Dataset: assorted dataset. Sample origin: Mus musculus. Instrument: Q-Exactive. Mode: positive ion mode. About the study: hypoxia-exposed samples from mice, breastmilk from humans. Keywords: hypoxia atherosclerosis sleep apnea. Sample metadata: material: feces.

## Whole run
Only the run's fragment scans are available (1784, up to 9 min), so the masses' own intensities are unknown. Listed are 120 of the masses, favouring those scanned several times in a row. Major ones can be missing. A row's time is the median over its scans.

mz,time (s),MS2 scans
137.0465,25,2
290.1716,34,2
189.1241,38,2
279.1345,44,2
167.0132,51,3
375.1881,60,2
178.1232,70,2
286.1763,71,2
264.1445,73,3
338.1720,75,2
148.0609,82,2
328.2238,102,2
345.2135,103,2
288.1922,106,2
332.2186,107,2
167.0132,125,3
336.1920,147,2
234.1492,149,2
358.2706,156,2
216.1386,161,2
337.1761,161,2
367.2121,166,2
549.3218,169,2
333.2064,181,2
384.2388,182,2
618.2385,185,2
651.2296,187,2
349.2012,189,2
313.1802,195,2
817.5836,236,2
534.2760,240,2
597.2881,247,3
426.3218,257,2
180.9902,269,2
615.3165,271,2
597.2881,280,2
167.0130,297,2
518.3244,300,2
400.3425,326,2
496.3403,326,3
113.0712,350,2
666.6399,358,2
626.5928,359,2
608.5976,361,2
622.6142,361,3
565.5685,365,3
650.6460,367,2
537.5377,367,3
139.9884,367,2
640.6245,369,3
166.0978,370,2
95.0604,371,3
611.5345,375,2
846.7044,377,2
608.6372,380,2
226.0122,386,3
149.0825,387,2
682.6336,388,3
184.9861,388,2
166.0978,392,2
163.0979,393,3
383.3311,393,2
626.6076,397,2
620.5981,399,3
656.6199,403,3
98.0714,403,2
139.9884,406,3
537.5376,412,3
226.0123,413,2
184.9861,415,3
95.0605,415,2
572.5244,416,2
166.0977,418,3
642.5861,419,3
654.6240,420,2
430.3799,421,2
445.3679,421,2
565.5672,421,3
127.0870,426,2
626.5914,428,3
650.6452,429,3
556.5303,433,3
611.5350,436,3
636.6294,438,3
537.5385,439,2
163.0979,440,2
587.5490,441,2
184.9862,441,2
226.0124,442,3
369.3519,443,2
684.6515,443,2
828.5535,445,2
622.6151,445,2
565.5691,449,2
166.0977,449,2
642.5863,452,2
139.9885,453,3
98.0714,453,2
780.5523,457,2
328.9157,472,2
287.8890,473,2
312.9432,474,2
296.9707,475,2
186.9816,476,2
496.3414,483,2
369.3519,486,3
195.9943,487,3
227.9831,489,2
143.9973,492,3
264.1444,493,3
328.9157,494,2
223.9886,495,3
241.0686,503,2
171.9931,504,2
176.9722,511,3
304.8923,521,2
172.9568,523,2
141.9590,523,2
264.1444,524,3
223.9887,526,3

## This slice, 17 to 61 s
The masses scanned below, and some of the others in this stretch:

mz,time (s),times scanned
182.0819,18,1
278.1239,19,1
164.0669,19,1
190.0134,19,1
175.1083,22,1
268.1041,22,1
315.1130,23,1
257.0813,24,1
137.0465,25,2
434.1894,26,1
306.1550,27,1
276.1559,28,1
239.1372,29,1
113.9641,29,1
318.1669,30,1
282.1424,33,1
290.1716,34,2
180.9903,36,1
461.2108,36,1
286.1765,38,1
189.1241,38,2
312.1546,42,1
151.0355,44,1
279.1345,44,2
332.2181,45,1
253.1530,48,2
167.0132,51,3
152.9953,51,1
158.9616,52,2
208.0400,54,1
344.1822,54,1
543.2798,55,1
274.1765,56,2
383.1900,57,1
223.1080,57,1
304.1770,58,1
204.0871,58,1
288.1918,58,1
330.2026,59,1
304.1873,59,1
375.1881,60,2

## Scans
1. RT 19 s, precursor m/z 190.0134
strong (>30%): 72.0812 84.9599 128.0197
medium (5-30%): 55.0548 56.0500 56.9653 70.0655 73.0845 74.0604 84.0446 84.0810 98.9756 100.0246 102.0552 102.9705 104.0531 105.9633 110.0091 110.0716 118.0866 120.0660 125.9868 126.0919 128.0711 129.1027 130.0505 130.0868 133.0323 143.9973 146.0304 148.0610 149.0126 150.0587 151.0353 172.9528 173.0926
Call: Not annotated.

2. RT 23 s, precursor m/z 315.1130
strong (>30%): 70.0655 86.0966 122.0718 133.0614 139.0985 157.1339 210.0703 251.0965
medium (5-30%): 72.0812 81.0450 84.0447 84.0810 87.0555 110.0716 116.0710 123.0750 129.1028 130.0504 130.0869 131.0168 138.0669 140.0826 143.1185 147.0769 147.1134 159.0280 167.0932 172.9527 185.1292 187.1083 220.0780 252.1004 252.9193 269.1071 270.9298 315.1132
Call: Neutral losses: CH2O2 to 269.1071, CH2O2 + H2O to 251.0965. Tentative formulas, best first: C12H19N4O4S+, score 0.56. Top candidate: [M+H]+ of C12H18N4O4S. Under C12H19N4O4S+: peaks explained: 269.1071 C11H17N4O2S+, 251.0965 C11H15N4OS+, 210.0703 C9H12N3OS+, 187.1083 C8H15N2O3+, 185.1292 C9H17N2O2+, 167.0932 C7H11N4O+, 157.1339 C8H17N2O+, 147.1134 C6H15N2O2+, 147.0769 C5H11N2O3+, 143.1185 C7H15N2O+, 140.0826 C6H10N3O+, 139.0985 C6H11N4+, 138.0669 C6H8N3O+, 133.0614 C4H9N2O3+, 131.0168 C5H7O2S+, 130.0869 C6H12NO2+, 130.0504 C5H8NO3+, 129.1028 C6H13N2O+, 122.0718 C6H8N3+, 116.0710 C5H10NO2+, 110.0716 C5H8N3+, 87.0555 C3H7N2O+, 86.0966 C5H12N+, 84.0810 C5H10N+, 84.0447 C4H6NO+, 81.0450 C4H5N2+, 72.0812 C4H10N+, 70.0655 C4H8N+.

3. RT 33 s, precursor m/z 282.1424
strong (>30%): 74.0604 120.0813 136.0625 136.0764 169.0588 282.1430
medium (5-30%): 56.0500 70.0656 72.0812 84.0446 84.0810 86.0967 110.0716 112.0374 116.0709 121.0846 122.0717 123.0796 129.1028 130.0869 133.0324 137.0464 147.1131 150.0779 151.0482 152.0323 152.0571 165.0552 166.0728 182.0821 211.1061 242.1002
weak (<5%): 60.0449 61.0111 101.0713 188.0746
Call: Ion C11H21N3NaO4+, likely [M+Na]+ of C11H21N3O4; structure open. Estimated probability 0.85.
Assigned peaks:
56.0500 C3H6N+
60.0449 C2H6NO+
70.0656 C4H8N+
72.0812 C4H10N+
74.0604 C3H8NO+
84.0446 C4H6NO+ loss of C7H15N2NaO3
84.0810 C5H10N+ loss of C6H11N2NaO4
86.0967 C5H12N+ loss of C6H9N2NaO4
101.0713 C4H9N2O+ loss of C7H12NNaO3
110.0716 C5H8N3+ loss of C6H13NaO4
112.0374 C3H7NNaO2+ loss of C8H14N2O2
116.0709 C5H10NO2+ loss of C6H11N2NaO2
120.0813 C8H10N+
122.0717 C6H8N3+
123.0796 C6H9N3+•
129.1028 C6H13N2O+ loss of C5H8NNaO3
130.0869 C6H12NO2+ loss of C5H9N2NaO2
136.0625 C7H8N2O+•
136.0764 C8H10NO+
147.1131 C6H15N2O2+ loss of C5H6NNaO2
151.0482 C5H8N2NaO2+ loss of C6H13NO2
152.0323 C5H7NNaO3+ loss of C6H14N2O
165.0552 C9H9O3+
169.0588 C5H10N2NaO3+ loss of C6H11NO
182.0821 C9H12NO3+
211.1061 C8H16N2NaO3+ loss of C3H5NO
282.1430 C11H21N3NaO4+ precursor

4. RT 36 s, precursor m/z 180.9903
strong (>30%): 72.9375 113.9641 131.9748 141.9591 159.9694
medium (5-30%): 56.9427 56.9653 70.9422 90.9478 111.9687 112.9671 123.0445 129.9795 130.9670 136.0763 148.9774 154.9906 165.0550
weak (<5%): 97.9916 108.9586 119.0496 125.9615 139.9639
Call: Likely inorganic or metal-containing ion. Estimated probability 0.80.

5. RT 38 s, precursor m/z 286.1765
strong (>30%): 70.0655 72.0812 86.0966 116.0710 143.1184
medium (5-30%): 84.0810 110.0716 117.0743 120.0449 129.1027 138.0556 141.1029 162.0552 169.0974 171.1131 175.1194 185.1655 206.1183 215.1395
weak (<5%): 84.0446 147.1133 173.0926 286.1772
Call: [M+H]+ of C13H23N3O4; a weak lead is Ala-Val-Pro, CC(N)C(=O)NC(C(=O)N1CCCC1C(=O)O)C(C)C or something close to it. Estimated probability 0.52.
Assigned peaks:
70.0655 C4H8N+
72.0812 C4H10N+
84.0446 C4H6NO+
84.0810 C5H10N+
86.0966 C5H12N+
110.0716 C5H8N3+ loss of C8H16O4
116.0710 C5H10NO2+ loss of C8H14N2O2
120.0449 C7H6NO+
129.1027 C6H13N2O+ loss of C7H11NO3
138.0556 C7H8NO2+ loss of C6H16N2O2
141.1029 C7H13N2O+ loss of C6H11NO3
143.1184 C7H15N2O+ loss of C6H9NO3
147.1133 C6H15N2O2+ loss of C7H9NO2
169.0974 C8H13N2O2+ loss of C5H11NO2
171.1131 C8H15N2O2+ loss of C5H9NO2
173.0926 C7H13N2O3+ loss of C6H11NO
185.1655 C10H21N2O+ loss of C3H3NO3
206.1183 C12H16NO2+
215.1395 C10H19N2O3+ loss of C3H5NO
286.1772 C13H24N3O4+ precursor
Possible structures for C13H23N3O4 [M+H]+ (probability):
30% Ala-Val-Pro, CC(N)C(=O)NC(C(=O)N1CCCC1C(=O)O)C(C)C
4% Val-Ala-Pro, CC(NC(=O)C(N)C(C)C)C(=O)N1CCCC1C(=O)O
4% CC(C)CC(N)C(=O)NCC(=O)N1CCCC1C(=O)O
62% none of these

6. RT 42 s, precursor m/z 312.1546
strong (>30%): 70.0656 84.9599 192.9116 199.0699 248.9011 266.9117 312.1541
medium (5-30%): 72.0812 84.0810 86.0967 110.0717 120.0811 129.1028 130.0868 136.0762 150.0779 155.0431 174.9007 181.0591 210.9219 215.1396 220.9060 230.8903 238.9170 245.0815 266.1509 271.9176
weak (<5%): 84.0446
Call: Fragments with one fitting formula: 150.0779 C6H8N5+, 136.0762 C8H10NO+, 130.0868 C6H12NO2+, 129.1028 C6H13N2O+, 120.0811 C8H10N+, 110.0717 C5H8N3+, 86.0967 C5H12N+, 84.0810 C5H10N+, 72.0812 C4H10N+, 70.0656 C4H8N+.

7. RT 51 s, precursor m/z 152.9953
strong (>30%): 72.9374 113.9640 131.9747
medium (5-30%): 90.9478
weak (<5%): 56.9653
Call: Likely inorganic or metal-containing ion. Estimated probability 0.80.

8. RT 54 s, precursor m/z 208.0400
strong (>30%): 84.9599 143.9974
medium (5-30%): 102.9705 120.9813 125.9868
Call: Probably not a sample metabolite as such: calcium adduct ion, CaC7H10N3O2+. Estimated probability 0.80.

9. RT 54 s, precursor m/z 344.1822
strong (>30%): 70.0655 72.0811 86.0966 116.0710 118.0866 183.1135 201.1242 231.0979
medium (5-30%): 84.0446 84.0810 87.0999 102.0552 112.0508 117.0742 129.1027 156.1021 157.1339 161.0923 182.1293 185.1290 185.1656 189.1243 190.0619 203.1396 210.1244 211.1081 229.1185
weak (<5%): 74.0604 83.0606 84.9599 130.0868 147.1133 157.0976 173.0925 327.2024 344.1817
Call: [M+H]+ of C15H25N3O6; a weak lead is Leu-Asp-Pro, CC(C)CC(N)C(=O)NC(CC(=O)O)C(=O)N1CCCC1C(=O)O or something close to it. Estimated probability 0.51.
Assigned peaks:
70.0655 C4H8N+
72.0811 C4H10N+
74.0604 C3H8NO+
83.0606 C4H7N2+
84.0446 C4H6NO+
84.0810 C5H10N+
86.0966 C5H12N+
102.0552 C4H8NO2+
112.0508 C4H6N3O+
116.0710 C5H10NO2+
118.0866 C5H12NO2+
129.1027 C6H13N2O+
130.0868 C6H12NO2+
147.1133 C6H15N2O2+ loss of C9H11NO4
156.1021 C8H14NO2+ loss of C7H12N2O4
157.0976 C7H13N2O2+ loss of C8H13NO4
157.1339 C8H17N2O+ loss of C7H9NO5
161.0923 C6H13N2O3+ loss of C9H13NO3
173.0925 C7H13N2O3+ loss of C8H13NO3
182.1293 C9H16N3O+ loss of C6H10O5
183.1135 C9H15N2O2+ loss of C6H11NO4
185.1290 C9H17N2O2+ loss of C6H9NO4
185.1656 C10H21N2O+ loss of C5H5NO5
189.1243 C8H17N2O3+ loss of C7H9NO3
201.1242 C9H17N2O3+ loss of C6H9NO3
203.1396 C9H19N2O3+ loss of C6H7NO3
210.1244 C10H16N3O2+ loss of C5H10O4
211.1081 C10H15N2O3+ loss of C5H11NO3
229.1185 C10H17N2O4+ loss of C5H9NO2
231.0979 C9H15N2O5+ loss of C6H11NO
344.1817 C15H26N3O6+ precursor
Possible structures for C15H25N3O6 [M+H]+ (probability):
17% Leu-Asp-Pro, CC(C)CC(N)C(=O)NC(CC(=O)O)C(=O)N1CCCC1C(=O)O
8% Ile-Asp-Pro, CCC(C)C(N)C(=O)NC(CC(=O)O)C(=O)N1CCCC1C(=O)O
75% none of these

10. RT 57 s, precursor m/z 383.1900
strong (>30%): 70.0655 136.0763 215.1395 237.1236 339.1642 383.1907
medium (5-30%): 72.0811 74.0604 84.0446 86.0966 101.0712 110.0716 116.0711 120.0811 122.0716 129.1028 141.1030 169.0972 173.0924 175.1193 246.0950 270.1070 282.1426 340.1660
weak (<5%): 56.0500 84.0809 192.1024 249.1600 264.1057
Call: Ion C15H28N4NaO6+, likely [M+Na]+ of C15H28N4O6; structure open. Estimated probability 0.88.
Assigned peaks:
56.0500 C3H6N+
70.0655 C4H8N+
72.0811 C4H10N+
74.0604 C3H8NO+
84.0446 C4H6NO+
84.0809 C5H10N+
86.0966 C5H12N+
101.0712 C4H9N2O+
110.0716 C5H8N3+
116.0711 C5H10NO2+
120.0811 C8H10N+
122.0716 C6H8N3+
129.1028 C6H13N2O+
136.0763 C8H10NO+
141.1030 C7H13N2O+
169.0972 C8H13N2O2+
173.0924 C7H13N2O3+
175.1193 C6H15N4O2+
192.1024 C11H14NO2+
215.1395 C10H19N2O3+ loss of C5H9N2NaO3
237.1236 C12H17N2O3+
246.0950 C8H17NNaO6+ loss of C7H11N3
249.1600 C14H21N2O2+
270.1070 C9H17N3NaO5+ loss of C6H11NO
282.1426 C11H21N3NaO4+ loss of C4H7NO2
339.1642 C13H24N4NaO5+ loss of C2H4O
383.1907 C15H28N4NaO6+ precursor

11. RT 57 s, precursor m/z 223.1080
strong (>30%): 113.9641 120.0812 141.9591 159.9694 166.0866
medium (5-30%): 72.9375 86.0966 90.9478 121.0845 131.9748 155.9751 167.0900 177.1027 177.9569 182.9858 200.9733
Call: [M+H]+ of C11H14N2O3: Glycyl-phenylalanine, NCC(=O)NC(Cc1ccccc1)C(=O)O, or an isomer much like it. Much of the strong signal is not assigned to this ion.

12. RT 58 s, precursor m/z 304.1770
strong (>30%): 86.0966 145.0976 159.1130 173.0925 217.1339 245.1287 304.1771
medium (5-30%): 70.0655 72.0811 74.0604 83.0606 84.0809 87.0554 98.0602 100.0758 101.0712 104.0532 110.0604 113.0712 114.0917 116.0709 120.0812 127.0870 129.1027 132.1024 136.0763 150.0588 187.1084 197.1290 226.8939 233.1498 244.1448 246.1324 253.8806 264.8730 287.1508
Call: Neutral losses: NH3 to 287.1508. Fragments with one fitting formula: 159.1130 C7H15N2O2+, 145.0976 C6H13N2O2+, 132.1024 C6H14NO2+, 129.1027 C6H13N2O+, 127.0870 C6H11N2O+, 120.0812 C8H10N+, 116.0709 C5H10NO2+, 114.0917 C6H12NO+, 113.0712 C5H9N2O+, 110.0604 C6H8NO+, 101.0712 C4H9N2O+, 100.0758 C5H10NO+, 98.0602 C5H8NO+, 87.0554 C3H7N2O+, 86.0966 C5H12N+, 84.0809 C5H10N+, 83.0606 C4H7N2+, 74.0604 C3H8NO+, 72.0811 C4H10N+, 70.0655 C4H8N+. Tentative formulas, best first: C15H22N5O2+, score 0.25.

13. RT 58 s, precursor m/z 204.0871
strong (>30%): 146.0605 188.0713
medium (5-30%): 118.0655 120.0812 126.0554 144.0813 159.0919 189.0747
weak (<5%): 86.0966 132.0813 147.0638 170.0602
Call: The ion is C8H14NO5+. This scan alone may not settle the call. Much of the strong signal is not assigned to this ion.

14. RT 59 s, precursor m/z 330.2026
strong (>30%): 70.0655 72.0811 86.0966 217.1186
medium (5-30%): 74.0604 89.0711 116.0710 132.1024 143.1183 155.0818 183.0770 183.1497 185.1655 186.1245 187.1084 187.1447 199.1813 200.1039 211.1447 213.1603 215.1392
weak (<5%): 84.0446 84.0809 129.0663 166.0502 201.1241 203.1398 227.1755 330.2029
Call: [M+H]+ of C15H27N3O5; a weak lead is Ile-Thr-Pro, CCC(C)C(N)C(=O)NC(C(=O)N1CCCC1C(=O)O)C(C)O or something close to it. Estimated probability 0.51. Class: Carboxylic acids and derivatives.
Assigned peaks:
70.0655 C4H8N+
72.0811 C4H10N+
74.0604 C3H8NO+
84.0446 C4H6NO+
84.0809 C5H10N+
86.0966 C5H12N+
89.0711 C3H9N2O+
116.0710 C5H10NO2+
129.0663 C5H9N2O2+
132.1024 C6H14NO2+ loss of C9H14N2O3
143.1183 C7H15N2O+ loss of C8H13NO4
155.0818 C7H11N2O2+ loss of C8H17NO3
166.0502 C8H8NO3+
183.0770 C8H11N2O3+ loss of C7H17NO2
183.1497 C10H19N2O+ loss of C5H9NO4
185.1655 C10H21N2O+ loss of C5H7NO4
186.1245 C8H16N3O2+ loss of C7H12O3
187.1084 C8H15N2O3+ loss of C7H13NO2
187.1447 C9H19N2O2+ loss of C6H9NO3
199.1813 C11H23N2O+ loss of C4H5NO4
200.1039 C8H14N3O3+ loss of C7H14O2
201.1241 C9H17N2O3+ loss of C6H11NO2
203.1398 C9H19N2O3+ loss of C6H9NO2
211.1447 C11H19N2O2+ loss of C4H9NO3
213.1603 C11H21N2O2+ loss of C4H7NO3
215.1392 C10H19N2O3+ loss of C5H9NO2
217.1186 C9H17N2O4+ loss of C6H11NO
227.1755 C12H23N2O2+ loss of C3H5NO3
330.2029 C15H28N3O5+ precursor
Possible structures for C15H27N3O5 [M+H]+ (probability):
9% Ile-Thr-Pro, CCC(C)C(N)C(=O)NC(C(=O)N1CCCC1C(=O)O)C(C)O
7% Leu-Thr-Pro, CC(C)CC(N)C(=O)NC(C(=O)N1CCCC1C(=O)O)C(C)O
84% none of these

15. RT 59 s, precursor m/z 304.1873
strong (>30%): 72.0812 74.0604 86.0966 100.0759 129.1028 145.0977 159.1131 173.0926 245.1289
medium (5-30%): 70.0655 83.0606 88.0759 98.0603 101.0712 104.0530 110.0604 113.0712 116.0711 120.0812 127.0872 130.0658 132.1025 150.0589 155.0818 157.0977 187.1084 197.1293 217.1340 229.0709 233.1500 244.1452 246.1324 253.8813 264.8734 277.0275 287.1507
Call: Tentative composition C13H26N3O5+. Estimated probability 0.77.
Assigned peaks:
70.0655 C4H8N+
72.0812 C4H10N+
74.0604 C3H8NO+
83.0606 C4H7N2+
86.0966 C5H12N+
88.0759 C4H10NO+
98.0603 C5H8NO+
100.0759 C5H10NO+
101.0712 C4H9N2O+
110.0604 C6H8NO+ loss of C7H18N2O4
113.0712 C5H9N2O+ loss of C8H17NO4
116.0711 C5H10NO2+ loss of C8H16N2O3
120.0812 C8H10N+
127.0872 C6H11N2O+ loss of C7H15NO4
129.1028 C6H13N2O+ loss of C7H13NO4
130.0658 C9H8N+
132.1025 C6H14NO2+ loss of C7H12N2O3
145.0977 C6H13N2O2+ loss of C7H13NO3
155.0818 C7H11N2O2+ loss of C6H15NO3
157.0977 C7H13N2O2+ loss of C6H13NO3
159.1131 C7H15N2O2+ loss of C6H11NO3
173.0926 C7H13N2O3+ loss of C6H13NO2
187.1084 C8H15N2O3+ loss of C5H11NO2
197.1293 C10H17N2O2+ loss of C3H9NO3
233.1500 C10H21N2O4+ loss of C3H5NO

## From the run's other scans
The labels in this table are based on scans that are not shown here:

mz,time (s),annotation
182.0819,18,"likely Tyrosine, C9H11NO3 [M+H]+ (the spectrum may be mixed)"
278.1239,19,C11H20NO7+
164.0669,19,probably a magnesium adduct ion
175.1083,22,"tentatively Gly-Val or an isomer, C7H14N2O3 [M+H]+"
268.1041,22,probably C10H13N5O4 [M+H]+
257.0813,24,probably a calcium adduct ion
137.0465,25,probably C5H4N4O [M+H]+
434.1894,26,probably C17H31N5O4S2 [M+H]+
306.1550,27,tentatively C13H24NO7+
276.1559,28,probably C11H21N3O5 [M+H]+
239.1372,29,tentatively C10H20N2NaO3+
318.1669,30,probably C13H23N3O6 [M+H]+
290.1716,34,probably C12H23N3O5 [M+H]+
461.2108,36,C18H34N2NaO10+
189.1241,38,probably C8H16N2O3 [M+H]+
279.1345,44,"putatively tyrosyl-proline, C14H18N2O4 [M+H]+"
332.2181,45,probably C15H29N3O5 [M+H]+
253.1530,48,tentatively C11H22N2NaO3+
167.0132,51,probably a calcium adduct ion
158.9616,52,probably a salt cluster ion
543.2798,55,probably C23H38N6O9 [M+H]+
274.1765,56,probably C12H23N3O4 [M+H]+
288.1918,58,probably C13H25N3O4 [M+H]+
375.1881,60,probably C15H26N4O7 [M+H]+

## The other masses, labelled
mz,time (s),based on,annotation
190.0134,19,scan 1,unknown
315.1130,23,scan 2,unknown
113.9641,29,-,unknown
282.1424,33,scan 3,probably C11H21N3O4 [M+Na]+
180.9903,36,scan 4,probably an inorganic or metal-containing ion
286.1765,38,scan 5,"tentatively Ala-Val-Pro or an isomer, C13H23N3O4 [M+H]+"
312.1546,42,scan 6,unknown
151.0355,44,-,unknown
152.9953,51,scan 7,probably an inorganic or metal-containing ion
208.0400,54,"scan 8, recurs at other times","probably a calcium adduct ion (perhaps background, or a peak's tail)"
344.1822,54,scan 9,"tentatively Leu-Asp-Pro or an isomer, C15H25N3O6 [M+H]+"
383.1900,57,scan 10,probably C15H28N4O6 [M+Na]+
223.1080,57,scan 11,"likely Glycyl-phenylalanine or an isomer, C11H14N2O3 [M+H]+ (the spectrum may be mixed)"
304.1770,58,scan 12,unknown
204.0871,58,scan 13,probably C8H14NO5+ (the spectrum may be mixed)
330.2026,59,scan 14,"tentatively Ile-Thr-Pro or an isomer, C15H27N3O5 [M+H]+"
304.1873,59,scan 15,tentatively C13H26N3O5+